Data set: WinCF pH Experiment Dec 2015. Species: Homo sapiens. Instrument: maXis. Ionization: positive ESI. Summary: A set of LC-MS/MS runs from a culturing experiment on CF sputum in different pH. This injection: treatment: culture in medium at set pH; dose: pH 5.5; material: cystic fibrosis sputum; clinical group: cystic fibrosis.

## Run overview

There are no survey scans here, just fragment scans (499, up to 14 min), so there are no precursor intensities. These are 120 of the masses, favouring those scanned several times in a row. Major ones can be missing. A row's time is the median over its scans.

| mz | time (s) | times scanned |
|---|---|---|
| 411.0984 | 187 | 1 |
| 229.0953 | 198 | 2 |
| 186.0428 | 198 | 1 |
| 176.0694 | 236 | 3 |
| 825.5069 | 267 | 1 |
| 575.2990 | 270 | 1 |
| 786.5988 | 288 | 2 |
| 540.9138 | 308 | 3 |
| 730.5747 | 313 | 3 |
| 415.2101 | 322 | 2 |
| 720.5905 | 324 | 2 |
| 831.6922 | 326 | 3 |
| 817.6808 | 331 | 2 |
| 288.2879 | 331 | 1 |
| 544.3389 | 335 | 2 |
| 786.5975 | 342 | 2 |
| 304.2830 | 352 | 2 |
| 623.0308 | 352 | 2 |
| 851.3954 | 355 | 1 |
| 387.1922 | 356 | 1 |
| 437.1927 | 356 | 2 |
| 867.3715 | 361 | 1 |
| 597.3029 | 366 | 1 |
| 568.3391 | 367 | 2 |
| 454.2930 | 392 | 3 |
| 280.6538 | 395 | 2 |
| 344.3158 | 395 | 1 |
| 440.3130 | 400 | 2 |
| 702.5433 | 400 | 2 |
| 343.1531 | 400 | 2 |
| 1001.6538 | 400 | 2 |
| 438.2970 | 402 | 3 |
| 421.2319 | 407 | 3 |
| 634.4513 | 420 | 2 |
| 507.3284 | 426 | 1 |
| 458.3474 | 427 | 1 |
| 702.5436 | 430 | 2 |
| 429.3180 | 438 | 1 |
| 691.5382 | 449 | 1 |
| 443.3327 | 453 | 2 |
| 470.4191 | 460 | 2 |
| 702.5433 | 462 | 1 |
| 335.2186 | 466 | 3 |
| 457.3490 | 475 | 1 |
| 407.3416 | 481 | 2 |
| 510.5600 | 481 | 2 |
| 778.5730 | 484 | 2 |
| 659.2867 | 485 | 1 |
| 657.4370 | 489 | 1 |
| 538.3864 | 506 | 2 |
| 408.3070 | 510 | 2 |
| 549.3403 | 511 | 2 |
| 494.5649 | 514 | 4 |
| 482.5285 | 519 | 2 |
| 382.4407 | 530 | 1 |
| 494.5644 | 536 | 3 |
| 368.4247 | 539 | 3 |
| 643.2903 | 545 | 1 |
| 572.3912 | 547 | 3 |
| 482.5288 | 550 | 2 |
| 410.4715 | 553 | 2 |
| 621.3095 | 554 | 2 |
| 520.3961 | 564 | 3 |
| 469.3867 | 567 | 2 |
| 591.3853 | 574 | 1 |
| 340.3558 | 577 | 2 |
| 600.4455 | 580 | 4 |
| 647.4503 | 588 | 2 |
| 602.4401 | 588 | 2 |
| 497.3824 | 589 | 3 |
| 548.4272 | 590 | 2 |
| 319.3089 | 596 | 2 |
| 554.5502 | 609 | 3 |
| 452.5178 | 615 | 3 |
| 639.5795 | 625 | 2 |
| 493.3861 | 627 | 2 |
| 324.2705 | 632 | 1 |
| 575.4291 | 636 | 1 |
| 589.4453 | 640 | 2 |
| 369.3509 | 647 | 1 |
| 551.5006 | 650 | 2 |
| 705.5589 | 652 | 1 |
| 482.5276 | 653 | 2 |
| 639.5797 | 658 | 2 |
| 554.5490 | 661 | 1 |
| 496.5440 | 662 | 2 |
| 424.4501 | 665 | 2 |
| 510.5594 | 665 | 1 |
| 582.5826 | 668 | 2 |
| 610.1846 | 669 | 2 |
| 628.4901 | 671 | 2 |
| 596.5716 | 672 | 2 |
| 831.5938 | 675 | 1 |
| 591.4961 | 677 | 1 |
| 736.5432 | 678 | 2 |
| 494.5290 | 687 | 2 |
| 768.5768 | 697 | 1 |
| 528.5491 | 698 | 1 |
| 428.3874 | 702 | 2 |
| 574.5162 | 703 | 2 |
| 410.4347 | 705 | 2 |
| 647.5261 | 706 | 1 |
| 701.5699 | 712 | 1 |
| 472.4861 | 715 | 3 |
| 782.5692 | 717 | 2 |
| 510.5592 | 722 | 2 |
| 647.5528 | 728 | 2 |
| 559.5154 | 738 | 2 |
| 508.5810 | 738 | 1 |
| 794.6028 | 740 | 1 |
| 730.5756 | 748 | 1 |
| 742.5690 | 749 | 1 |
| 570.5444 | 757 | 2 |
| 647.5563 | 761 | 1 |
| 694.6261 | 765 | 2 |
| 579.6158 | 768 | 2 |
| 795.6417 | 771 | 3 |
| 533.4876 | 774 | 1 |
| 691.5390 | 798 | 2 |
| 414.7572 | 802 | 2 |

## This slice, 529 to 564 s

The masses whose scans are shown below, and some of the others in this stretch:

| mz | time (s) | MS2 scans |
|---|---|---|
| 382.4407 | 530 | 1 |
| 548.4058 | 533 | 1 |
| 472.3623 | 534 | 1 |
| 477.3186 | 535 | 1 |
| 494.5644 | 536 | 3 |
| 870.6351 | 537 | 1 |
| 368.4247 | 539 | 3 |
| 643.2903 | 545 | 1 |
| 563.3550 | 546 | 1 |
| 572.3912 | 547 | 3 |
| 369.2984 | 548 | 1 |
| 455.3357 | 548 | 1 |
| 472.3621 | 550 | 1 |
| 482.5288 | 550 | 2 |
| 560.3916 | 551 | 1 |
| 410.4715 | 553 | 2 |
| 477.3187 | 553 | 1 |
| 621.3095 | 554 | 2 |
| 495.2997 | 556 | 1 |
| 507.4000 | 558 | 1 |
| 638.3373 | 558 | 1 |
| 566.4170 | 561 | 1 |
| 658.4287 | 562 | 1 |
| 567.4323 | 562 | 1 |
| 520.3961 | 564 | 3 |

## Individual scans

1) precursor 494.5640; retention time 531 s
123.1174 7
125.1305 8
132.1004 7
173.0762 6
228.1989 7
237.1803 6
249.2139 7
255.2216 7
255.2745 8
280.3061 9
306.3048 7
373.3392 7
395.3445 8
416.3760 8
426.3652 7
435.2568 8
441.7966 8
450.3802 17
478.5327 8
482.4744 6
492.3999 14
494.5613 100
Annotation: Tentative composition C34H72N+. A better scan would help confirm this.

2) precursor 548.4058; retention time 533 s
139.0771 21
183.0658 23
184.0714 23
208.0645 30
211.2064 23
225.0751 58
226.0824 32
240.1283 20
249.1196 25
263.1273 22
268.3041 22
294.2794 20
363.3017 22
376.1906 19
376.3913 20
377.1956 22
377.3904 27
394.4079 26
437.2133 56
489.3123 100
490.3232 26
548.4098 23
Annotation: Tentative composition C29H59NO6P+. A better scan would help confirm this.

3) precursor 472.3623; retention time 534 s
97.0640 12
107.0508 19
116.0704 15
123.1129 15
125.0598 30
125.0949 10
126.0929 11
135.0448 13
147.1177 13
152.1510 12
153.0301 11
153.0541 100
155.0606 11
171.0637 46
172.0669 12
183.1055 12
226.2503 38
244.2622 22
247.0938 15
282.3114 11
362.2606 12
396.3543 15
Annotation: By mass alone: 125.0598 C7H9O2+, 116.0704 C5H10NO2+.

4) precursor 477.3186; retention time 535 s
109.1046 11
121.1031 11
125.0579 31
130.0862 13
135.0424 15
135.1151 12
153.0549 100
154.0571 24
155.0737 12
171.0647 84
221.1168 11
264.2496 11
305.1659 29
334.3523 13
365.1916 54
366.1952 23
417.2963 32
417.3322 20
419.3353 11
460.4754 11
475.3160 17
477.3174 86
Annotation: Tentative composition C28H45O6+.

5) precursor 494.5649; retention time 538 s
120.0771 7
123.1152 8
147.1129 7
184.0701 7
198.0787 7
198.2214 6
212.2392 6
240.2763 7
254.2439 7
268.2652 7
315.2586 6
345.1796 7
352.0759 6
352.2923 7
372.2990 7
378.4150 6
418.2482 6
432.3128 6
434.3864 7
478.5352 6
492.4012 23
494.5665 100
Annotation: Tentative composition C34H72N+. A better scan would help confirm this.

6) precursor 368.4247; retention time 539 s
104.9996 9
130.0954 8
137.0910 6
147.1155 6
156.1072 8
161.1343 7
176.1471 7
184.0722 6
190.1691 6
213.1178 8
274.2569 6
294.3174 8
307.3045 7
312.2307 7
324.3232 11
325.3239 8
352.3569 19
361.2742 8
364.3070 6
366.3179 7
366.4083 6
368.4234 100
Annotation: Tentative composition C25H54N+. A better scan would help confirm this.

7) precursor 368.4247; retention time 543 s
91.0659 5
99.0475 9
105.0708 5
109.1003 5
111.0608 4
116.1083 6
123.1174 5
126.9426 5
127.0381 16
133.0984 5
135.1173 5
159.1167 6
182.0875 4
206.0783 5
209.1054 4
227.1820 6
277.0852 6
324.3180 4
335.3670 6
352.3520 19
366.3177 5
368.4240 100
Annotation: Tentative composition C25H54N+. A better scan would help confirm this.

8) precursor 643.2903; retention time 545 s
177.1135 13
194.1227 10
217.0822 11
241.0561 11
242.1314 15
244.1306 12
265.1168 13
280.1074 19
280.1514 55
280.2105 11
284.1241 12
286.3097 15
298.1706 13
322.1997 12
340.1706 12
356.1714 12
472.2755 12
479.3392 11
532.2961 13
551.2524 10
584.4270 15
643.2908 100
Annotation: Tentative composition C33H50NaO7P2+. This ion alone may not settle the call.

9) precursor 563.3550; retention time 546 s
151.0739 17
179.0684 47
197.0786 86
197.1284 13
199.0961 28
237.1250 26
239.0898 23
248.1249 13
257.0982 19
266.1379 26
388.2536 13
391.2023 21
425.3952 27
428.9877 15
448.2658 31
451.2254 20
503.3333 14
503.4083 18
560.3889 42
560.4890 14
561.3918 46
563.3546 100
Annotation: Tentative composition C30H52NaO8+. A better scan would help confirm this.

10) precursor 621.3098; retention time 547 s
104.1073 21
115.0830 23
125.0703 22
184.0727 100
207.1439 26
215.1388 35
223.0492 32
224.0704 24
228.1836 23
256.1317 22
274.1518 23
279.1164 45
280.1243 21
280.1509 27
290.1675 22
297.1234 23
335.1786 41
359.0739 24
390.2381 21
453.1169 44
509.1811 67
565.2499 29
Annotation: Neutral losses: C4H8 to 565.2499. By mass alone: 104.1073 C5H14NO+.

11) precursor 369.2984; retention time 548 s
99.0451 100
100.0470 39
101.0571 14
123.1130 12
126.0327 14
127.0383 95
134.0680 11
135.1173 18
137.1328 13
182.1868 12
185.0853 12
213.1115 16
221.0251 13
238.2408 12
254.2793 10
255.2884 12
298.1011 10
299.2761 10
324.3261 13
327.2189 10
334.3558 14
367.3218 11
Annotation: Tentative composition C22H41O4+.

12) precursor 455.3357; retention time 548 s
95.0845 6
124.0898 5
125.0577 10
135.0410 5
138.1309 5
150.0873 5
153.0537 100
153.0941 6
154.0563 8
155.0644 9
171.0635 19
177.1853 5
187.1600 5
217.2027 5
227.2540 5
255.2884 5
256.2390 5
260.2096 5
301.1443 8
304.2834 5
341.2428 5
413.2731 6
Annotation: [M+H-H2O]+ of C27H44N4O3; a weak lead is CN(C)CCNC(=O)C(C)(C)NC(=O)c1cc2c(n(CC3CCCCC3)c1=O)CCCCCC2 or something close to it. (p = 0.61).
Possible structures for C27H44N4O3 [M+H-H2O]+ (probability): CN(C)CCNC(=O)C(C)(C)NC(=O)c1cc2c(n(CC3CCCCC3)c1=O)CCCCCC2: 43% | something else: 57%
Assigned peaks: 95.0845 C7H11+ | 125.0577 C5H7N3O+• | 153.0537 C6H7N3O2+• | 260.2096 C16H26N3+

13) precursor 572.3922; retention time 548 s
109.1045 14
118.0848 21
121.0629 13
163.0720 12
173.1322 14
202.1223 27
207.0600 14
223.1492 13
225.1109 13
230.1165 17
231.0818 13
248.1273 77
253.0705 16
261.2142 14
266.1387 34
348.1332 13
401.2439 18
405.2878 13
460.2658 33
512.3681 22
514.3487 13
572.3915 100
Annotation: By mass alone: 173.1322 C13H17+, 118.0848 C5H12NO2+.

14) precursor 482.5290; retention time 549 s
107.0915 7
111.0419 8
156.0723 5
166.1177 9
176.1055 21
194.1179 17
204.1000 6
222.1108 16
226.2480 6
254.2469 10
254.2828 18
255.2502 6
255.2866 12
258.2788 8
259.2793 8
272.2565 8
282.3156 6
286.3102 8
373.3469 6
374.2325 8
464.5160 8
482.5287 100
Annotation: Not annotated.

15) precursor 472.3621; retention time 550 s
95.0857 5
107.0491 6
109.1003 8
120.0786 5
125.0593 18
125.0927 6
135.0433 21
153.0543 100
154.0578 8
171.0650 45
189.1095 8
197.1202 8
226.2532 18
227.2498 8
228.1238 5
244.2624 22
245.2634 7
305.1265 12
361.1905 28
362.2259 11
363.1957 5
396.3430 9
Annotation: Tentative composition C26H50NO6+. A better scan would help confirm this. (p = 0.63).
Assigned peaks: 95.0857 C7H11+ | 107.0491 C7H7O+ | 109.1003 C8H13+ | 125.0593 C7H9O2+ | 135.0433 C8H7O2+ | 153.0543 C8H9O3+ | 171.0650 C8H11O4+ | 226.2532 C15H32N+ | 228.1238 C11H18NO4+ | 244.2624 C15H34NO+ | 396.3430 C24H46NO3+

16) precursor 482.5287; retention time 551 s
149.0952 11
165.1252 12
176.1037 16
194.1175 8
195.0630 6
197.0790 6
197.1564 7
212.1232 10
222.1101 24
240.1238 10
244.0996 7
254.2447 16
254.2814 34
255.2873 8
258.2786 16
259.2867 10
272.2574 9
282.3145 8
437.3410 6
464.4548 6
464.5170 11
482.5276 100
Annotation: Neutral losses: H2O to 464.5170.

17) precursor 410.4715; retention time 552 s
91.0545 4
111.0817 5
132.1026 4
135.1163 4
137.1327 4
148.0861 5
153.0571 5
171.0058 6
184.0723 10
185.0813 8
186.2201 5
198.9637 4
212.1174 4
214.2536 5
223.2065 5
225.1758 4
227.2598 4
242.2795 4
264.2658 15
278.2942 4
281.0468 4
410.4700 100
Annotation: By mass alone: 137.1327 C10H17+, 135.1163 C10H15+, 91.0545 C7H7+.

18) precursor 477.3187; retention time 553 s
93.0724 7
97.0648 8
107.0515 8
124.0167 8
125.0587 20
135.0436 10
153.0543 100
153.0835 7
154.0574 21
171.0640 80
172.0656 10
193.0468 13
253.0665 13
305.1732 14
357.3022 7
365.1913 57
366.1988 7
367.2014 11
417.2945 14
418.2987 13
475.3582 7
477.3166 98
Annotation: Likely formula C26H46O6 ([M+Na]+, ion C26H46NaO6+). (p = 0.86).
Possible structures for C26H46O6 [M+Na]+ (probability): CCCCC(CC)COC(=O)C1CCC(OC(C)=O)CC1C(=O)OCC(CC)CCCC (in silico): 6% | CCCCC(CC)COC(=O)C1CC(OC(C)=O)CC(C(=O)OCC(CC)CCCC)C1 (in silico): 4% | something else: 90%
Assigned peaks: 97.0648 C6H9O+ | 125.0587 C7H9O2+ | 135.0436 C8H7O2+ | 153.0543 C8H9O3+ | 171.0640 C8H11O4+ | 193.0468 C8H10NaO4+ | 253.0665 C10H14NaO6+ | 305.1732 C16H26NaO4+ | 365.1913 C18H30NaO6+ | 417.2945 C24H42NaO4+ | 477.3166 C26H46NaO6+ precursor

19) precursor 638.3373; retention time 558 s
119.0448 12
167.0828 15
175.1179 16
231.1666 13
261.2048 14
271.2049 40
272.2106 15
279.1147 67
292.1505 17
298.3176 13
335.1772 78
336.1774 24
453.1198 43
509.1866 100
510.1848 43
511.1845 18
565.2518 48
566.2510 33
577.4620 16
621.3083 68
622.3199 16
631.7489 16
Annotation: No annotation.

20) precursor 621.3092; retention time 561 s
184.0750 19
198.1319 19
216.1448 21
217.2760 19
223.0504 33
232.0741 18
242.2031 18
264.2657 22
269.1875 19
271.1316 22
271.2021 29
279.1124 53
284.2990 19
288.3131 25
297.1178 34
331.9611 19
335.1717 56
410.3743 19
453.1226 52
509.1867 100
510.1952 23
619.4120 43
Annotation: Tentative composition C33H51O7P2+. A better scan would help confirm this.

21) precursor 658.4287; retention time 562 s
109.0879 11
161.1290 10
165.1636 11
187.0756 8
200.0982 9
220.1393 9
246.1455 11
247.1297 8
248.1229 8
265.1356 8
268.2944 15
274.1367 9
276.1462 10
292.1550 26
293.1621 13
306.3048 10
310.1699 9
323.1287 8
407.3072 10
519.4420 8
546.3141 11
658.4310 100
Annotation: By mass alone: 165.1636 C12H21+.

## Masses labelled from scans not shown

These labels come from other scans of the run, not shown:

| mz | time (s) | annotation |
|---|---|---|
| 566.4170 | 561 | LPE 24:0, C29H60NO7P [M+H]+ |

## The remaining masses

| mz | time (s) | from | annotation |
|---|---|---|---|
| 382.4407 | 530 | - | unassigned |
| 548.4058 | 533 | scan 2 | tentatively C29H59NO6P+ |
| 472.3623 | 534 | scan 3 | unassigned |
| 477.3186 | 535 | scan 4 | tentatively C28H45O6+ |
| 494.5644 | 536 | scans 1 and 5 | tentatively C34H72N+ |
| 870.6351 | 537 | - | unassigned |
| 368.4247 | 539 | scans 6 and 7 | tentatively C25H54N+ |
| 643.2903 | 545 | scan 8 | tentatively C33H50NaO7P2+ |
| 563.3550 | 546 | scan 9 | tentatively C30H52NaO8+ |
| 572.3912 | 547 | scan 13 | unassigned |
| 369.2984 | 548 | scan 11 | tentatively C22H41O4+ |
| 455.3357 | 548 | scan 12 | tentatively CN(C)CCNC(=O)C(C)(C)NC(=O)c1cc2c(n(CC3CCCCC3)c1=O)CCCCCC2 or an isomer, C27H44N4O3 [M+H-H2O]+ |
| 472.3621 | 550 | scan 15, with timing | probably [M+NH4]+ of the molecule that gives 477.3187 (C26H46O6) |
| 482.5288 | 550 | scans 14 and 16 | unassigned |
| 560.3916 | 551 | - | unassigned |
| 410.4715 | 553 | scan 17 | unassigned |
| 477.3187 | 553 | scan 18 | probably C26H46O6 [M+Na]+ |
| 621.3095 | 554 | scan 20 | tentatively C33H51O7P2+ |
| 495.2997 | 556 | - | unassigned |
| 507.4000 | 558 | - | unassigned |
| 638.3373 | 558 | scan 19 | unassigned |
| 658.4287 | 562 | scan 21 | unassigned |
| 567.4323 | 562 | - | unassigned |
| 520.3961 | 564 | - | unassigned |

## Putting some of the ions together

- At 553 s, 2 masses probably come from one molecule, C26H46O6: 477.3187 [M+Na]+ and 472.3621 [M+NH4]+.